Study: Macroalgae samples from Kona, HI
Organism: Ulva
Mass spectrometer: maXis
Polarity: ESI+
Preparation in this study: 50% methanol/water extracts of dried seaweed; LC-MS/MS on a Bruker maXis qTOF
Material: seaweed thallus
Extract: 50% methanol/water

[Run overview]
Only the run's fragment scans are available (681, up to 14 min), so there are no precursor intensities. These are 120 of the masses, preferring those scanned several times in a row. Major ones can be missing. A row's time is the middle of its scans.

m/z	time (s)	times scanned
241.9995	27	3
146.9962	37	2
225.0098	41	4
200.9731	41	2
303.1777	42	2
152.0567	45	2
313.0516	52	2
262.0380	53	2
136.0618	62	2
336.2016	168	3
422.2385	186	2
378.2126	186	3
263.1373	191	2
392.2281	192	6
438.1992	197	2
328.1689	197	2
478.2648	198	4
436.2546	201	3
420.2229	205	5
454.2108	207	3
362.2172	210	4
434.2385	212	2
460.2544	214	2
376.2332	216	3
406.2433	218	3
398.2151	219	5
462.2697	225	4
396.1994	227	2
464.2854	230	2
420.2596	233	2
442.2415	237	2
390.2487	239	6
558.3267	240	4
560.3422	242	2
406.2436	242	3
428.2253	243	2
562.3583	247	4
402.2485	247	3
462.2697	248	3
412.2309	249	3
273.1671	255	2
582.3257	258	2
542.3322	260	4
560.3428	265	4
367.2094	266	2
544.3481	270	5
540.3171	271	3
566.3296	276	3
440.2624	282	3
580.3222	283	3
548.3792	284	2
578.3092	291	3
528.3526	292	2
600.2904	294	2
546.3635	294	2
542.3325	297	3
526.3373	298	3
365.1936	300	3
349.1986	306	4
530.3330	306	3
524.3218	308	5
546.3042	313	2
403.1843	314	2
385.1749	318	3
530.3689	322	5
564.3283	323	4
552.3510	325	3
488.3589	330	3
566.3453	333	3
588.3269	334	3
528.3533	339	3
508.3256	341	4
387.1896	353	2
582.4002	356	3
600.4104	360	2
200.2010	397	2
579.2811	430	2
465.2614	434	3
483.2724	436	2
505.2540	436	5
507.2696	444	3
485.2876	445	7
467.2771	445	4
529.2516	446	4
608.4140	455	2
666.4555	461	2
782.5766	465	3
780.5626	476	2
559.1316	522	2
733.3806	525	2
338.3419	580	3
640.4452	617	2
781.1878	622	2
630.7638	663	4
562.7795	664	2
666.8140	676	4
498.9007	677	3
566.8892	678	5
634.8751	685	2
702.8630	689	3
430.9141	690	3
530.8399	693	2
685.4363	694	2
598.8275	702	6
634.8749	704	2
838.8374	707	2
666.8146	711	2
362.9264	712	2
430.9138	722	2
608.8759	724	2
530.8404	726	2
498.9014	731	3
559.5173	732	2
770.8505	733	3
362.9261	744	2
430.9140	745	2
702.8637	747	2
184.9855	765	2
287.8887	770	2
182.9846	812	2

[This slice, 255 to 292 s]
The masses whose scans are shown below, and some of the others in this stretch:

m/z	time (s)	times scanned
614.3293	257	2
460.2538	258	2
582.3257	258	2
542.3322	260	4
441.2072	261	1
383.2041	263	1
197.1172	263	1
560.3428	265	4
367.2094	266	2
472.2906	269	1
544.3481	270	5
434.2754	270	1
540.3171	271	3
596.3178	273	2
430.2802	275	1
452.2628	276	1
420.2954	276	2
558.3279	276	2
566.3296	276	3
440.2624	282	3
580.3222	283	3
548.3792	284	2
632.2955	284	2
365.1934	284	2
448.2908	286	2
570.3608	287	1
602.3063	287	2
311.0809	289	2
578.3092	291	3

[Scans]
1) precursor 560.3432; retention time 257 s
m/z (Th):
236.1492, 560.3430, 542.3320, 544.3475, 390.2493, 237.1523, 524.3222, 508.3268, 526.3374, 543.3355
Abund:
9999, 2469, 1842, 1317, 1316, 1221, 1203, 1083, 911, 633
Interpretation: Formula C28H49NO10 ([M+H]+), rings plus double bonds: 5. No structure assigned.
Peak assignments: m/z 560.3430 C28H50NO10+ (precursor); m/z 542.3320 C28H48NO9+ loss of H2O; m/z 524.3222 C28H46NO8+ loss of 2 H2O; m/z 390.2493 C19H36NO7+

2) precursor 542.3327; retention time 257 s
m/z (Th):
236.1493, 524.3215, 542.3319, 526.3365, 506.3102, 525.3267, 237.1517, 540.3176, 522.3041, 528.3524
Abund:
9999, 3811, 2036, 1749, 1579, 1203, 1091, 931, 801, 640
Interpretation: Formula only (level 4): ion C28H48NO9+; adduct uncertain.
Peak assignments: m/z 542.3319 C28H48NO9+ (precursor); m/z 524.3215 C28H46NO8+ loss of H2O; m/z 506.3102 C28H44NO7+ loss of 2 H2O

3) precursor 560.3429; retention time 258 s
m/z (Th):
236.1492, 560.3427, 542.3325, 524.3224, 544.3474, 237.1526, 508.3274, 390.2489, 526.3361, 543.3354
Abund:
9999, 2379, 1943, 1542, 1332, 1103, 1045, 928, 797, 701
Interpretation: Formula only (level 4): C28H49NO10, [M+H]+.
Peak assignments: m/z 560.3427 C28H50NO10+ (precursor); m/z 542.3325 C28H48NO9+ loss of H2O; m/z 524.3224 C28H46NO8+ loss of 2 H2O; m/z 390.2489 C19H36NO7+

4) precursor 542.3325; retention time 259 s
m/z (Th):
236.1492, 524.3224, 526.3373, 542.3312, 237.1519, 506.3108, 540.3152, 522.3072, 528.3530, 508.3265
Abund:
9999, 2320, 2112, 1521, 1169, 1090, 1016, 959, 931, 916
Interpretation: Precursor ion composition C28H48NO9+; no structure assigned.
Peak assignments: m/z 542.3312 C28H48NO9+ (precursor); m/z 524.3224 C28H46NO8+ loss of H2O; m/z 506.3108 C28H44NO7+ loss of 2 H2O

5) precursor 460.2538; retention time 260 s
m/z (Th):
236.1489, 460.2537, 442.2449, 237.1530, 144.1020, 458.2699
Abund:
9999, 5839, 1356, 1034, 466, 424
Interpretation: Tentative formulas, best first: C22H38NO9+, score 0.92. The first would be C22H37NO9 as [M+H]+. Under C22H38NO9+: peaks explained: 442.2449 C22H36NO8+, 144.1020 C7H14NO2+. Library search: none.

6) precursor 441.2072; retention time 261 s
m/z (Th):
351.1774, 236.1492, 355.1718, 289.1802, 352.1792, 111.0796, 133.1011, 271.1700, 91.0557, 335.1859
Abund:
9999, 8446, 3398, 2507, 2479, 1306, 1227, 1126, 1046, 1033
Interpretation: Small ions: 133.1011 C10H13+. Formula: undetermined. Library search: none.

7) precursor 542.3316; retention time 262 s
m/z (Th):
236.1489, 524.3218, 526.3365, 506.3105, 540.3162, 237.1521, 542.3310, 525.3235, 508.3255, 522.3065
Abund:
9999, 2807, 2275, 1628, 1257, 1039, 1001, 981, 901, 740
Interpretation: The ion is best explained as C28H48NO9+.
Peak assignments: m/z 542.3310 C28H48NO9+ (precursor); m/z 524.3218 C28H46NO8+ loss of H2O; m/z 506.3105 C28H44NO7+ loss of 2 H2O

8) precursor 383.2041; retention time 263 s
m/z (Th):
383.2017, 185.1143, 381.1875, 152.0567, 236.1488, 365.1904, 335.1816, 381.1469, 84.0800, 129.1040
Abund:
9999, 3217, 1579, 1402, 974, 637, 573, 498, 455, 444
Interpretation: Formula: undetermined. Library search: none.

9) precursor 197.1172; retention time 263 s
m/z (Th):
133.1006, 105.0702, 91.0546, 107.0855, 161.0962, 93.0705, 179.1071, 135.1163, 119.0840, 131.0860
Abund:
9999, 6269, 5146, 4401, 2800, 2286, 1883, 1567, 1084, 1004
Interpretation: [M+H]+ of Loliolide (C11H16O3); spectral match. CC1(C)CC(O)CC2(C)OC(=O)C=C12.
Peak assignments: m/z 179.1071 C11H15O2+ loss of H2O; m/z 161.0962 C11H13O+ loss of 2 H2O; m/z 135.1163 C10H15+ loss of CH2O3; m/z 133.1006 C10H13+ loss of CH2O2 + H2O; m/z 131.0860 C10H11+; m/z 107.0855 C8H11+ loss of C3H6O3; m/z 105.0702 C8H9+ loss of C3H8O3; m/z 93.0705 C7H9+; m/z 91.0546 C7H7+

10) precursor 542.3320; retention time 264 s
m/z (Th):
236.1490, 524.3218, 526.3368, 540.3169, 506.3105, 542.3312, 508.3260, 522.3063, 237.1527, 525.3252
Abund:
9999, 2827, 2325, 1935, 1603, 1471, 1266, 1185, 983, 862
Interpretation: Losses from the precursor: H2O to 524.3218, 2 H2O to 506.3105. Formula: undetermined. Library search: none.

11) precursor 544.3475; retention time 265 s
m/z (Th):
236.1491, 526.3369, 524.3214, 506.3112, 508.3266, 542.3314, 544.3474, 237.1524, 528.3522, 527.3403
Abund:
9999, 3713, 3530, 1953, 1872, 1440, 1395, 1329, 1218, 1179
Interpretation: C28H50NO9+; most likely C28H49NO9 as [M+H]+. No structure assigned.
Peak assignments: m/z 544.3474 C28H50NO9+ (precursor); m/z 526.3369 C28H48NO8+ loss of H2O; m/z 508.3266 C28H46NO7+ loss of 2 H2O

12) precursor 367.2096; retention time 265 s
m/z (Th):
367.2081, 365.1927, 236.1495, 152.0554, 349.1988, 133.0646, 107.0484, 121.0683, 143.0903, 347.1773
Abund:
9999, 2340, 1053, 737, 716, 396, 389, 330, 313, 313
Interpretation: Losses from the precursor: H2O to 349.1988. Formula: undetermined. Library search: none.

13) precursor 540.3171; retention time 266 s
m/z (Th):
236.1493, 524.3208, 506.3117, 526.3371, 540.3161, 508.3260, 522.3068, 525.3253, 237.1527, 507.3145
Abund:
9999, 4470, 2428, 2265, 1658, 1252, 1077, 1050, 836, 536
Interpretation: Losses from the precursor: H2O to 522.3068. Tentative formulas, best first: C28H46NO9+, score 0.85. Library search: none.

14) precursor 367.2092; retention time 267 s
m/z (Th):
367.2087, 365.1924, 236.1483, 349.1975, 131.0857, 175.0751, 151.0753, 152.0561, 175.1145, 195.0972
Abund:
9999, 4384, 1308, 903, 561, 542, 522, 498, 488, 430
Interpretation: Ion formula probably C18H32NaO6+. This scan alone may not settle the call.

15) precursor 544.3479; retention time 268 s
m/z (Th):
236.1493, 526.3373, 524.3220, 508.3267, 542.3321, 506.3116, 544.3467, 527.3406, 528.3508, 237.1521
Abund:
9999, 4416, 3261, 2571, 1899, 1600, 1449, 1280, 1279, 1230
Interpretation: C28H50NO9+; most likely C28H49NO9 as [M+H]+. No structure assigned.
Peak assignments: m/z 544.3467 C28H50NO9+ (precursor); m/z 526.3373 C28H48NO8+ loss of H2O; m/z 508.3267 C28H46NO7+ loss of 2 H2O

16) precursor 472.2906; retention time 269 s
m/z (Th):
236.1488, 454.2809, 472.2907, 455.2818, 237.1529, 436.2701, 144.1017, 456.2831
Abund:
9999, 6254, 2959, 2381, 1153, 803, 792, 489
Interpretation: Ion formula probably C24H42NO8+.
Peak assignments: m/z 472.2907 C24H42NO8+ (precursor); m/z 454.2809 C24H40NO7+ loss of H2O; m/z 436.2701 C24H38NO6+ loss of 2 H2O; m/z 144.1017 C7H14NO2+

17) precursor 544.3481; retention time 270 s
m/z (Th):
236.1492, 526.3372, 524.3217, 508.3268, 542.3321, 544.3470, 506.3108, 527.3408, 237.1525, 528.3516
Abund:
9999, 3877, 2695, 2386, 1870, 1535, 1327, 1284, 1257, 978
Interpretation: C28H50NO9+; most likely C28H49NO9 as [M+H]+. No structure assigned.
Peak assignments: m/z 544.3470 C28H50NO9+ (precursor); m/z 526.3372 C28H48NO8+ loss of H2O; m/z 508.3268 C28H46NO7+ loss of 2 H2O

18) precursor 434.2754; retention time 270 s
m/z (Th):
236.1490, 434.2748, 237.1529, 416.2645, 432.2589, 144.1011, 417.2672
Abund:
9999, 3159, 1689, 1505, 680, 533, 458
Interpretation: Ion C21H40NO8+; neutral C21H39NO8, RDBE 3; structure open.
Peak assignments: m/z 434.2748 C21H40NO8+ (precursor); m/z 416.2645 C21H38NO7+ loss of H2O; m/z 144.1011 C7H14NO2+

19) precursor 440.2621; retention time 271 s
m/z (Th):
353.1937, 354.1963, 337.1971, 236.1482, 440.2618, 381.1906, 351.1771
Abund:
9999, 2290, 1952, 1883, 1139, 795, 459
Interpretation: Tentative formulas, best first: C21H39NNaO7+, score 0.14. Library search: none.

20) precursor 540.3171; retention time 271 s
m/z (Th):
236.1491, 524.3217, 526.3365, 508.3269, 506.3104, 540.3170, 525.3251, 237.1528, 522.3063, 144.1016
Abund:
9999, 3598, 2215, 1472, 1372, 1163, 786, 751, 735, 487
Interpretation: Tentative formulas, best first: C28H46NO9+, score 0.84. Under C28H46NO9+: assigned ions: 522.3063 C28H44NO8+, 144.1016 C7H14NO2+. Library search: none.

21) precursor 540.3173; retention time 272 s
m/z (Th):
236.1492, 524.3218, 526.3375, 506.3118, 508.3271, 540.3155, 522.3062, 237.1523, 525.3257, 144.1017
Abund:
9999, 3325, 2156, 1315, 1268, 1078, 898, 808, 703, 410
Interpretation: Tentative formulas, best first: C28H46NO9+, score 0.87. Under C28H46NO9+: fragments: 522.3062 C28H44NO8+, 144.1017 C7H14NO2+. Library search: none.

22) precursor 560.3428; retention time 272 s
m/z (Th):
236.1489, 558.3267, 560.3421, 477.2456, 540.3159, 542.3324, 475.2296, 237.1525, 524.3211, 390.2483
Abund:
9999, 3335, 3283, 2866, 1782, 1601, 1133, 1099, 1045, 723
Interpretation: Losses from the precursor: H2O to 542.3324, 2 H2O to 524.3211. Tentative formulas, best first: C28H50NO10+, score 0.84. The first would be C28H49NO10 as [M+H]+. Under C28H50NO10+: fragment formulas: 542.3324 C28H48NO9+, 524.3211 C28H46NO8+, 390.2483 C19H36NO7+. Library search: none.

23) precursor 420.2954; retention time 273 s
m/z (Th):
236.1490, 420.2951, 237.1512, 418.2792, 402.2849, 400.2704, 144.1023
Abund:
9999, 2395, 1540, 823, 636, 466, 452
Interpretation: Level 4: C21H41NO7 | [M+H]+.
Peak assignments: m/z 420.2951 C21H42NO7+ (precursor); m/z 402.2849 C21H40NO6+ loss of H2O; m/z 144.1023 C7H14NO2+

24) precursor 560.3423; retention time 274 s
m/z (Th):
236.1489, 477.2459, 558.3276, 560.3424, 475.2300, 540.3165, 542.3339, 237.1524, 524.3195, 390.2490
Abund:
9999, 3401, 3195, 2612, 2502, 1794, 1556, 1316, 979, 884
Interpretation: Tentative formulas, best first: C28H50NO10+, score 0.88. The first would be C28H49NO10 as [M+H]+. Under C28H50NO10+: assigned ions: 542.3339 C28H48NO9+, 524.3195 C28H46NO8+, 390.2490 C19H36NO7+. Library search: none.

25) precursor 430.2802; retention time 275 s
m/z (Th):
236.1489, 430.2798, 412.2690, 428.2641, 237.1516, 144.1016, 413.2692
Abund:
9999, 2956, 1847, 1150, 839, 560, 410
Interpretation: C22H40NO7+; most likely C22H39NO7 as [M+H]+. No structure assigned.
Peak assignments: m/z 430.2798 C22H40NO7+ (precursor); m/z 412.2690 C22H38NO6+ loss of H2O; m/z 144.1016 C7H14NO2+

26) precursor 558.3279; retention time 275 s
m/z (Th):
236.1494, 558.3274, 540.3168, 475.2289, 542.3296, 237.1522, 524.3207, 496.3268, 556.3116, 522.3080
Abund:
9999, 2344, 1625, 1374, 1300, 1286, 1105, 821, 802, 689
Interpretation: Losses from the precursor: H2O to 540.3168. Tentative formulas, best first: C28H48NO10+, score 0.89. Under C28H48NO10+: assigned product ions: 540.3168 C28H46NO9+, 522.3080 C28H44NO8+, 496.3268 C27H46NO7+. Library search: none.

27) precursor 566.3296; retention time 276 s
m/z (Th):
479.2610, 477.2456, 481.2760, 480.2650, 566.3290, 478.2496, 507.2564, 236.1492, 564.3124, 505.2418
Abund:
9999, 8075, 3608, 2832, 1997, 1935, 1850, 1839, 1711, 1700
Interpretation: C28H49NNaO9+; most likely C28H49NO9 as [M+Na]+. No structure assigned. This ion alone may not settle the call.
Peak assignments: m/z 566.3290 C28H49NNaO9+ (precursor); m/z 507.2564 C25H40NaO9+ loss of C3H9N; m/z 481.2760 C24H42NaO8+ loss of C4H7NO; m/z 479.2610 C24H40NaO8+ loss of C4H9NO; m/z 477.2456 C24H38NaO8+ loss of C4H11NO

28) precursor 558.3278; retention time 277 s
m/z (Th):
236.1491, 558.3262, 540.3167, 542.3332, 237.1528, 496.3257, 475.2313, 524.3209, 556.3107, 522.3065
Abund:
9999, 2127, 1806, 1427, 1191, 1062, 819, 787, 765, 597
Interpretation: Level 4: C28H48NO10+.
Peak assignments: m/z 558.3262 C28H48NO10+ (precursor); m/z 540.3167 C28H46NO9+ loss of H2O; m/z 522.3065 C28H44NO8+ loss of 2 H2O; m/z 496.3257 C27H46NO7+ loss of CH2O3

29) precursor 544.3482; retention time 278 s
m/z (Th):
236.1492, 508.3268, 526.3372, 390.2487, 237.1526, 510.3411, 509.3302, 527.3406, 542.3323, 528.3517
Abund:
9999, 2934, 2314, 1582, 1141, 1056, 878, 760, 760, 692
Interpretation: C28H50NO9+; most likely C28H49NO9 as [M+H]+. No structure assigned.
Peak assignments: m/z 526.3372 C28H48NO8+ loss of H2O; m/z 508.3268 C28H46NO7+ loss of 2 H2O; m/z 390.2487 C19H36NO7+

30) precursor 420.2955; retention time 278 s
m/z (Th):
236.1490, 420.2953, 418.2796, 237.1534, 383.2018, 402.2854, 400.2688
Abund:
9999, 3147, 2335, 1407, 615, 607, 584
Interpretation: Ion C21H42NO7+; neutral C21H41NO7, RDBE 2; structure open.
Peak assignments: m/z 420.2953 C21H42NO7+ (precursor); m/z 402.2854 C21H40NO6+ loss of H2O

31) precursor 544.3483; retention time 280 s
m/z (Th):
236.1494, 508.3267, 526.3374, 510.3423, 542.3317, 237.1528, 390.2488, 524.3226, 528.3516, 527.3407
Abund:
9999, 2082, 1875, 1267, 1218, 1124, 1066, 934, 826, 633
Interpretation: C28H50NO9+; most likely C28H49NO9 as [M+H]+. No structure assigned.
Peak assignments: m/z 526.3374 C28H48NO8+ loss of H2O; m/z 508.3267 C28H46NO7+ loss of 2 H2O; m/z 390.2488 C19H36NO7+

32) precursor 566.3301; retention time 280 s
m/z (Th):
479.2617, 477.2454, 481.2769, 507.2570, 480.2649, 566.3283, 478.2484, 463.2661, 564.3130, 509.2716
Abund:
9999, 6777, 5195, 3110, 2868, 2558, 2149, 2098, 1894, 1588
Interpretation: C28H49NNaO9+; most likely C28H49NO9 as [M+Na]+. No structure assigned. This ion alone may not settle the call.
Peak assignments: m/z 566.3283 C28H49NNaO9+ (precursor); m/z 509.2716 C25H42NaO9+ loss of C3H7N; m/z 507.2570 C25H40NaO9+ loss of C3H9N; m/z 481.2769 C24H42NaO8+ loss of C4H7NO; m/z 477.2454 C24H38NaO8+ loss of C4H11NO; m/z 463.2661 C24H40NaO7+

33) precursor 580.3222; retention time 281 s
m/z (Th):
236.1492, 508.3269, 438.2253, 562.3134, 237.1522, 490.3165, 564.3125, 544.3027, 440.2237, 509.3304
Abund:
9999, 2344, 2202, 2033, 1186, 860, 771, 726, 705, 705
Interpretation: Losses from the precursor: H2O to 562.3134. Tentative formulas, best first: C32H47NNaO7+, score 0.20. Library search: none.

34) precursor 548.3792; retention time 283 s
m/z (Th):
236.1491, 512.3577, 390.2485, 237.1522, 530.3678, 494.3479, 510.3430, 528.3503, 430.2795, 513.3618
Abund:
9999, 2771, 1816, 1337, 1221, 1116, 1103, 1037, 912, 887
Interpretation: C28H54NO9+; most likely C28H53NO9 as [M+H]+. No structure assigned.
Peak assignments: m/z 530.3678 C28H52NO8+ loss of H2O; m/z 512.3577 C28H50NO7+ loss of 2 H2O; m/z 494.3479 C28H48NO6+ loss of 3 H2O; m/z 430.2795 C22H40NO7+; m/z 390.2485 C19H36NO7+

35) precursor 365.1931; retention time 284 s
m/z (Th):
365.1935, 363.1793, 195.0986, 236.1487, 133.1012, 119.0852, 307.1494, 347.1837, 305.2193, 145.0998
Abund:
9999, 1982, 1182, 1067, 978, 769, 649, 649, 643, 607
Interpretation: Ion formula probably C18H30NaO6+.

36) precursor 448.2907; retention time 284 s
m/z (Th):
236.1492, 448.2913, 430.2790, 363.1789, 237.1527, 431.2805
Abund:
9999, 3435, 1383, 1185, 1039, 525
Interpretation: C22H42NO8+ fits the precursor's mass; [M+H]+ of C22H41NO8. Structure not assigned.
Peak assignments: m/z 448.2913 C22H42NO8+ (precursor); m/z 430.2790 C22H40NO7+ loss of H2O

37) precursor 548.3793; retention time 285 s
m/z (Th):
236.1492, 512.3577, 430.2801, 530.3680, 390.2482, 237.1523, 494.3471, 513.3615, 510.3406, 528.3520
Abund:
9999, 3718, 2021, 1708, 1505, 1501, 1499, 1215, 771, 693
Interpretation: C28H54NO9+; most likely C28H53NO9 as [M+H]+. No structure assigned.
Peak assignments: m/z 530.3680 C28H52NO8+ loss of H2O; m/z 512.3577 C28H50NO7+ loss of 2 H2O; m/z 494.3471 C28H48NO6+ loss of 3 H2O; m/z 430.2801 C22H40NO7+; m/z 390.2482 C19H36NO7+

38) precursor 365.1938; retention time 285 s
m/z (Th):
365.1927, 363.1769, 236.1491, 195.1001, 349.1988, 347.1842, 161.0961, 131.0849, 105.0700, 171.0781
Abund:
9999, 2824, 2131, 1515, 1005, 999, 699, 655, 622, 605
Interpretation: Ion formula probably C18H30NaO6+.

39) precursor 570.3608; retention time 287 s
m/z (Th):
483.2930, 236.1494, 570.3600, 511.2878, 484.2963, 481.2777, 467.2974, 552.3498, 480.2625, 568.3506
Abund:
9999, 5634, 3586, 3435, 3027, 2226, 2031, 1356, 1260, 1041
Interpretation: Comes out with scan 34, and the two masses fit one molecule, C28H53NO9, as [M+H]+ there and [M+Na]+ here. That would make the ion C28H53NNaO9+.
Peak assignments: m/z 570.3600 C28H53NNaO9+ (precursor); m/z 552.3498 C28H51NNaO8+ loss of H2O; m/z 511.2878 C25H44NaO9+ loss of C3H9N; m/z 481.2777 C24H42NaO8+ loss of C4H11NO; m/z 467.2974 C24H44NaO7+

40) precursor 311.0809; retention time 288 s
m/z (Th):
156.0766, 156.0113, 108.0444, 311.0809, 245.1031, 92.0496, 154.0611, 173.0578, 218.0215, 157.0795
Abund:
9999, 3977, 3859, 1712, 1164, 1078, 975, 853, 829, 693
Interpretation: [M+H]+ of C12H14N4O4S, probably Sulfadimethoxine, COc1cc(NS(=O)(=O)c2ccc(N)cc2)nc(OC)n1. Likely class: Benzene and substituted derivatives.
Structure candidates for C12H14N4O4S [M+H]+, most likely first: Sulfadimethoxine, COc1cc(NS(=O)(=O)c2ccc(N)cc2)nc(OC)n1 0.79; sulphamoprine, COc1cc(OC)nc(NS(=O)(=O)c2ccc(N)cc2)n1 0.09; Sulfadoxine, COc1ncnc(NS(=O)(=O)c2ccc(N)cc2)c1OC 0.05; none of these 0.07
Peak assignments: m/z 311.0809 C12H15N4O4S+ (precursor); m/z 245.1031 C12H13N4O2+ loss of H2O2S; m/z 156.0766 C6H10N3O2+ (*Nc1cc(OC)nc(OC)n1); m/z 156.0113 C6H6NO2S+ (*S(=O)(=O)c1ccc(N)cc1); m/z 154.0611 C6H8N3O2+ (*Nc1cc(OC)nc(OC)n1); m/z 108.0444 C6H6NO+; m/z 92.0496 C6H6N+ (*c1ccc(N)cc1)

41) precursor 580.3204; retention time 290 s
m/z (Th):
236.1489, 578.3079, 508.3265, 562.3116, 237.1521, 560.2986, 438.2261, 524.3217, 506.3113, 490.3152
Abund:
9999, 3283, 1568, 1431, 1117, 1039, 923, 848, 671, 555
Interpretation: Losses from the precursor: H2O to 562.3116. Tentative formulas, best first: C29H46N3O9+, score 0.18. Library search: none.

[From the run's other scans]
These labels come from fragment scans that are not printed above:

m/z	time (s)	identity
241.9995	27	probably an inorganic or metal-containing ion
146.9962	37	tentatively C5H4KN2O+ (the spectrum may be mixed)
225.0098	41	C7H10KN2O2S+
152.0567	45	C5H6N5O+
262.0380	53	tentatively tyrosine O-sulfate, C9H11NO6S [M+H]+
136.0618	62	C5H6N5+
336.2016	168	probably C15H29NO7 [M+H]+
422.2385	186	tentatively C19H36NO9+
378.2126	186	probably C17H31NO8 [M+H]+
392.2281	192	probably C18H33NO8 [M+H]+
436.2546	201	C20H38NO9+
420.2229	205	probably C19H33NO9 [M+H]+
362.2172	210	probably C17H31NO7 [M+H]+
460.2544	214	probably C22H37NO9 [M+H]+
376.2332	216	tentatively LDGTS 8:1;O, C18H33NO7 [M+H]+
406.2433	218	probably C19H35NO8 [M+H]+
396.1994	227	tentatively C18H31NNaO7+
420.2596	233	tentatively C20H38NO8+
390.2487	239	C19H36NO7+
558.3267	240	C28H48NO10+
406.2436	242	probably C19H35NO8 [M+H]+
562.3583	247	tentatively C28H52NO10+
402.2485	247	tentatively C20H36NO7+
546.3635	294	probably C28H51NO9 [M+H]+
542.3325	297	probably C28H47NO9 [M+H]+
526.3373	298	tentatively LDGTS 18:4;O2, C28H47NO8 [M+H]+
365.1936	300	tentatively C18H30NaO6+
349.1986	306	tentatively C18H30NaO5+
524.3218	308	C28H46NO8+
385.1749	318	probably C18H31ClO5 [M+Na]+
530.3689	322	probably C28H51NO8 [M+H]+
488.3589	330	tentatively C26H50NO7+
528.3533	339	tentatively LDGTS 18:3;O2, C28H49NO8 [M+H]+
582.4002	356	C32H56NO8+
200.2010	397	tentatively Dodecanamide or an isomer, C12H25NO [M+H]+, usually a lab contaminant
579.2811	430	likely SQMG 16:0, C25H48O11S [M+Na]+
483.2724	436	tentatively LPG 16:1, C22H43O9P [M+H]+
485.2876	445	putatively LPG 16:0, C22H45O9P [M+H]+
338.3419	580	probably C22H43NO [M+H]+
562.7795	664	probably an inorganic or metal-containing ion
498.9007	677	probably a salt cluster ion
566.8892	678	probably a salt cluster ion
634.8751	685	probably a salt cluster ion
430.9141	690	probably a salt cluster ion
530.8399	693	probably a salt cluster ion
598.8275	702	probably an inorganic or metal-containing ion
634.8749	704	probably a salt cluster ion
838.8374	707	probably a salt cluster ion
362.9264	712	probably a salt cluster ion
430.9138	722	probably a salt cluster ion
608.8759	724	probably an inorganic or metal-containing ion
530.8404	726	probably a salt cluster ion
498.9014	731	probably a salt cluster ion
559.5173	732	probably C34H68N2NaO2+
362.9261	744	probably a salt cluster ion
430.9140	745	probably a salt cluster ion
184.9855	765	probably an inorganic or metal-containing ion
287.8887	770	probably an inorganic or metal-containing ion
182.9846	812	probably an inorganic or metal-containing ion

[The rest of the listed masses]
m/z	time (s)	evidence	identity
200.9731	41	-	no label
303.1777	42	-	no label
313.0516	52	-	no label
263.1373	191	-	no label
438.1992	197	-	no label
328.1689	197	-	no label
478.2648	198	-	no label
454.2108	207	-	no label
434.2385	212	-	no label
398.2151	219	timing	probably [M+Na]+ of the molecule that gives 376.2332 (tentatively LDGTS 8:1;O)
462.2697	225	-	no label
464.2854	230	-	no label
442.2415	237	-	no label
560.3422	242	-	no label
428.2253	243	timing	probably [M+Na]+ of the molecule that gives 406.2436 (C19H35NO8)
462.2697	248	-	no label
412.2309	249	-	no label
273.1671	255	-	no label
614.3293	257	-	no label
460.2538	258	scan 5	no label
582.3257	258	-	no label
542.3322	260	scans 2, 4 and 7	C28H48NO9+
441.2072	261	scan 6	no label
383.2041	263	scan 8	no label
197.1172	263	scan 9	putatively Loliolide, C11H16O3 [M+H]+
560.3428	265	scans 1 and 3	probably C28H49NO10 [M+H]+
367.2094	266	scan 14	tentatively C18H32NaO6+
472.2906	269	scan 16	tentatively C24H42NO8+
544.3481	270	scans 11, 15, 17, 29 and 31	probably C28H49NO9 [M+H]+
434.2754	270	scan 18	C21H40NO8+
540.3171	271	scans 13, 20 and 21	no label
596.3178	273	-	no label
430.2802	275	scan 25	probably C22H39NO7 [M+H]+
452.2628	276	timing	probably [M+Na]+ of the molecule that gives 430.2802 (C22H39NO7)
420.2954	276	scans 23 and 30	probably C21H41NO7 [M+H]+
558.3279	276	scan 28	C28H48NO10+
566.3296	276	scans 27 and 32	probably C28H49NO9 [M+Na]+
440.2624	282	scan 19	no label
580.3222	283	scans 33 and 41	no label
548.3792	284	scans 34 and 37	probably C28H53NO9 [M+H]+
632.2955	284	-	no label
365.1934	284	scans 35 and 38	tentatively C18H30NaO6+
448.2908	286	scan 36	probably C22H41NO8 [M+H]+
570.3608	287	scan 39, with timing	probably [M+Na]+ of the molecule that gives 548.3792 (C28H53NO9)
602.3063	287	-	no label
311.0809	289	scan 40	likely Sulfadimethoxine, C12H14N4O4S [M+H]+, often an added standard
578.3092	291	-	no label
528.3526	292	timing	probably [M+H-H2O]+ of the molecule that gives 546.3635 (C28H51NO9)
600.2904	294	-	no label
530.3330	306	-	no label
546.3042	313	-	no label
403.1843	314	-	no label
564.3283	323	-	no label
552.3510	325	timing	probably [M+Na]+ of the molecule that gives 530.3689 (C28H51NO8)
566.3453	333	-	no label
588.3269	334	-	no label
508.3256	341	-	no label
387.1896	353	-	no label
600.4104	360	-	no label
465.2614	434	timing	probably [M+H-H2O]+ of the molecule that gives 483.2724 (tentatively LPG 16:1)
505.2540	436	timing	probably [M+Na]+ of the molecule that gives 483.2724 (tentatively LPG 16:1)
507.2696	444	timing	probably [M+Na]+ of the molecule that gives 485.2876 (putatively LPG 16:0)
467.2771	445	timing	probably [M+H-H2O]+ of the molecule that gives 485.2876 (putatively LPG 16:0)
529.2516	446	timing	probably [M+2Na-H]+ of the molecule that gives 485.2876 (putatively LPG 16:0)
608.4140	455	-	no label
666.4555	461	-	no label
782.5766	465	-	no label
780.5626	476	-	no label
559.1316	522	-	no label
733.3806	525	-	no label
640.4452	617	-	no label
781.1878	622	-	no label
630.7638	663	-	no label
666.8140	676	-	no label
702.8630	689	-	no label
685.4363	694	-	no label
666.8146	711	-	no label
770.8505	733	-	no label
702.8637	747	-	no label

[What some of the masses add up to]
- At 216 s, 2 masses probably come from one molecule, tentatively LDGTS 8:1;O (C18H33NO7): 376.2332 [M+H]+ and 398.2151 [M+Na]+.
- At 242 s, 2 masses probably come from one molecule, C19H35NO8: 406.2436 [M+H]+ and 428.2253 [M+Na]+.
- At 275 s, 2 masses probably come from one molecule, C22H39NO7: 430.2802 [M+H]+ and 452.2628 [M+Na]+.
- At 284 s, 2 masses probably come from one molecule, C28H53NO9: 548.3792 [M+H]+ and 570.3608 [M+Na]+.
- At 294 s, 2 masses probably come from one molecule, C28H51NO9: 546.3635 [M+H]+ and 528.3526 [M+H-H2O]+.
- At 322 s, 2 masses probably come from one molecule, C28H51NO8: 530.3689 [M+H]+ and 552.3510 [M+Na]+.
- At 436 s, 3 masses probably come from one molecule, tentatively LPG 16:1 (C22H43O9P): 483.2724 [M+H]+, 505.2540 [M+Na]+ and 465.2614 [M+H-H2O]+.
- At 445 s, 4 masses probably come from one molecule, putatively LPG 16:0 (C22H45O9P): 485.2876 [M+H]+, 507.2696 [M+Na]+, 467.2771 [M+H-H2O]+ and 529.2516 [M+2Na-H]+.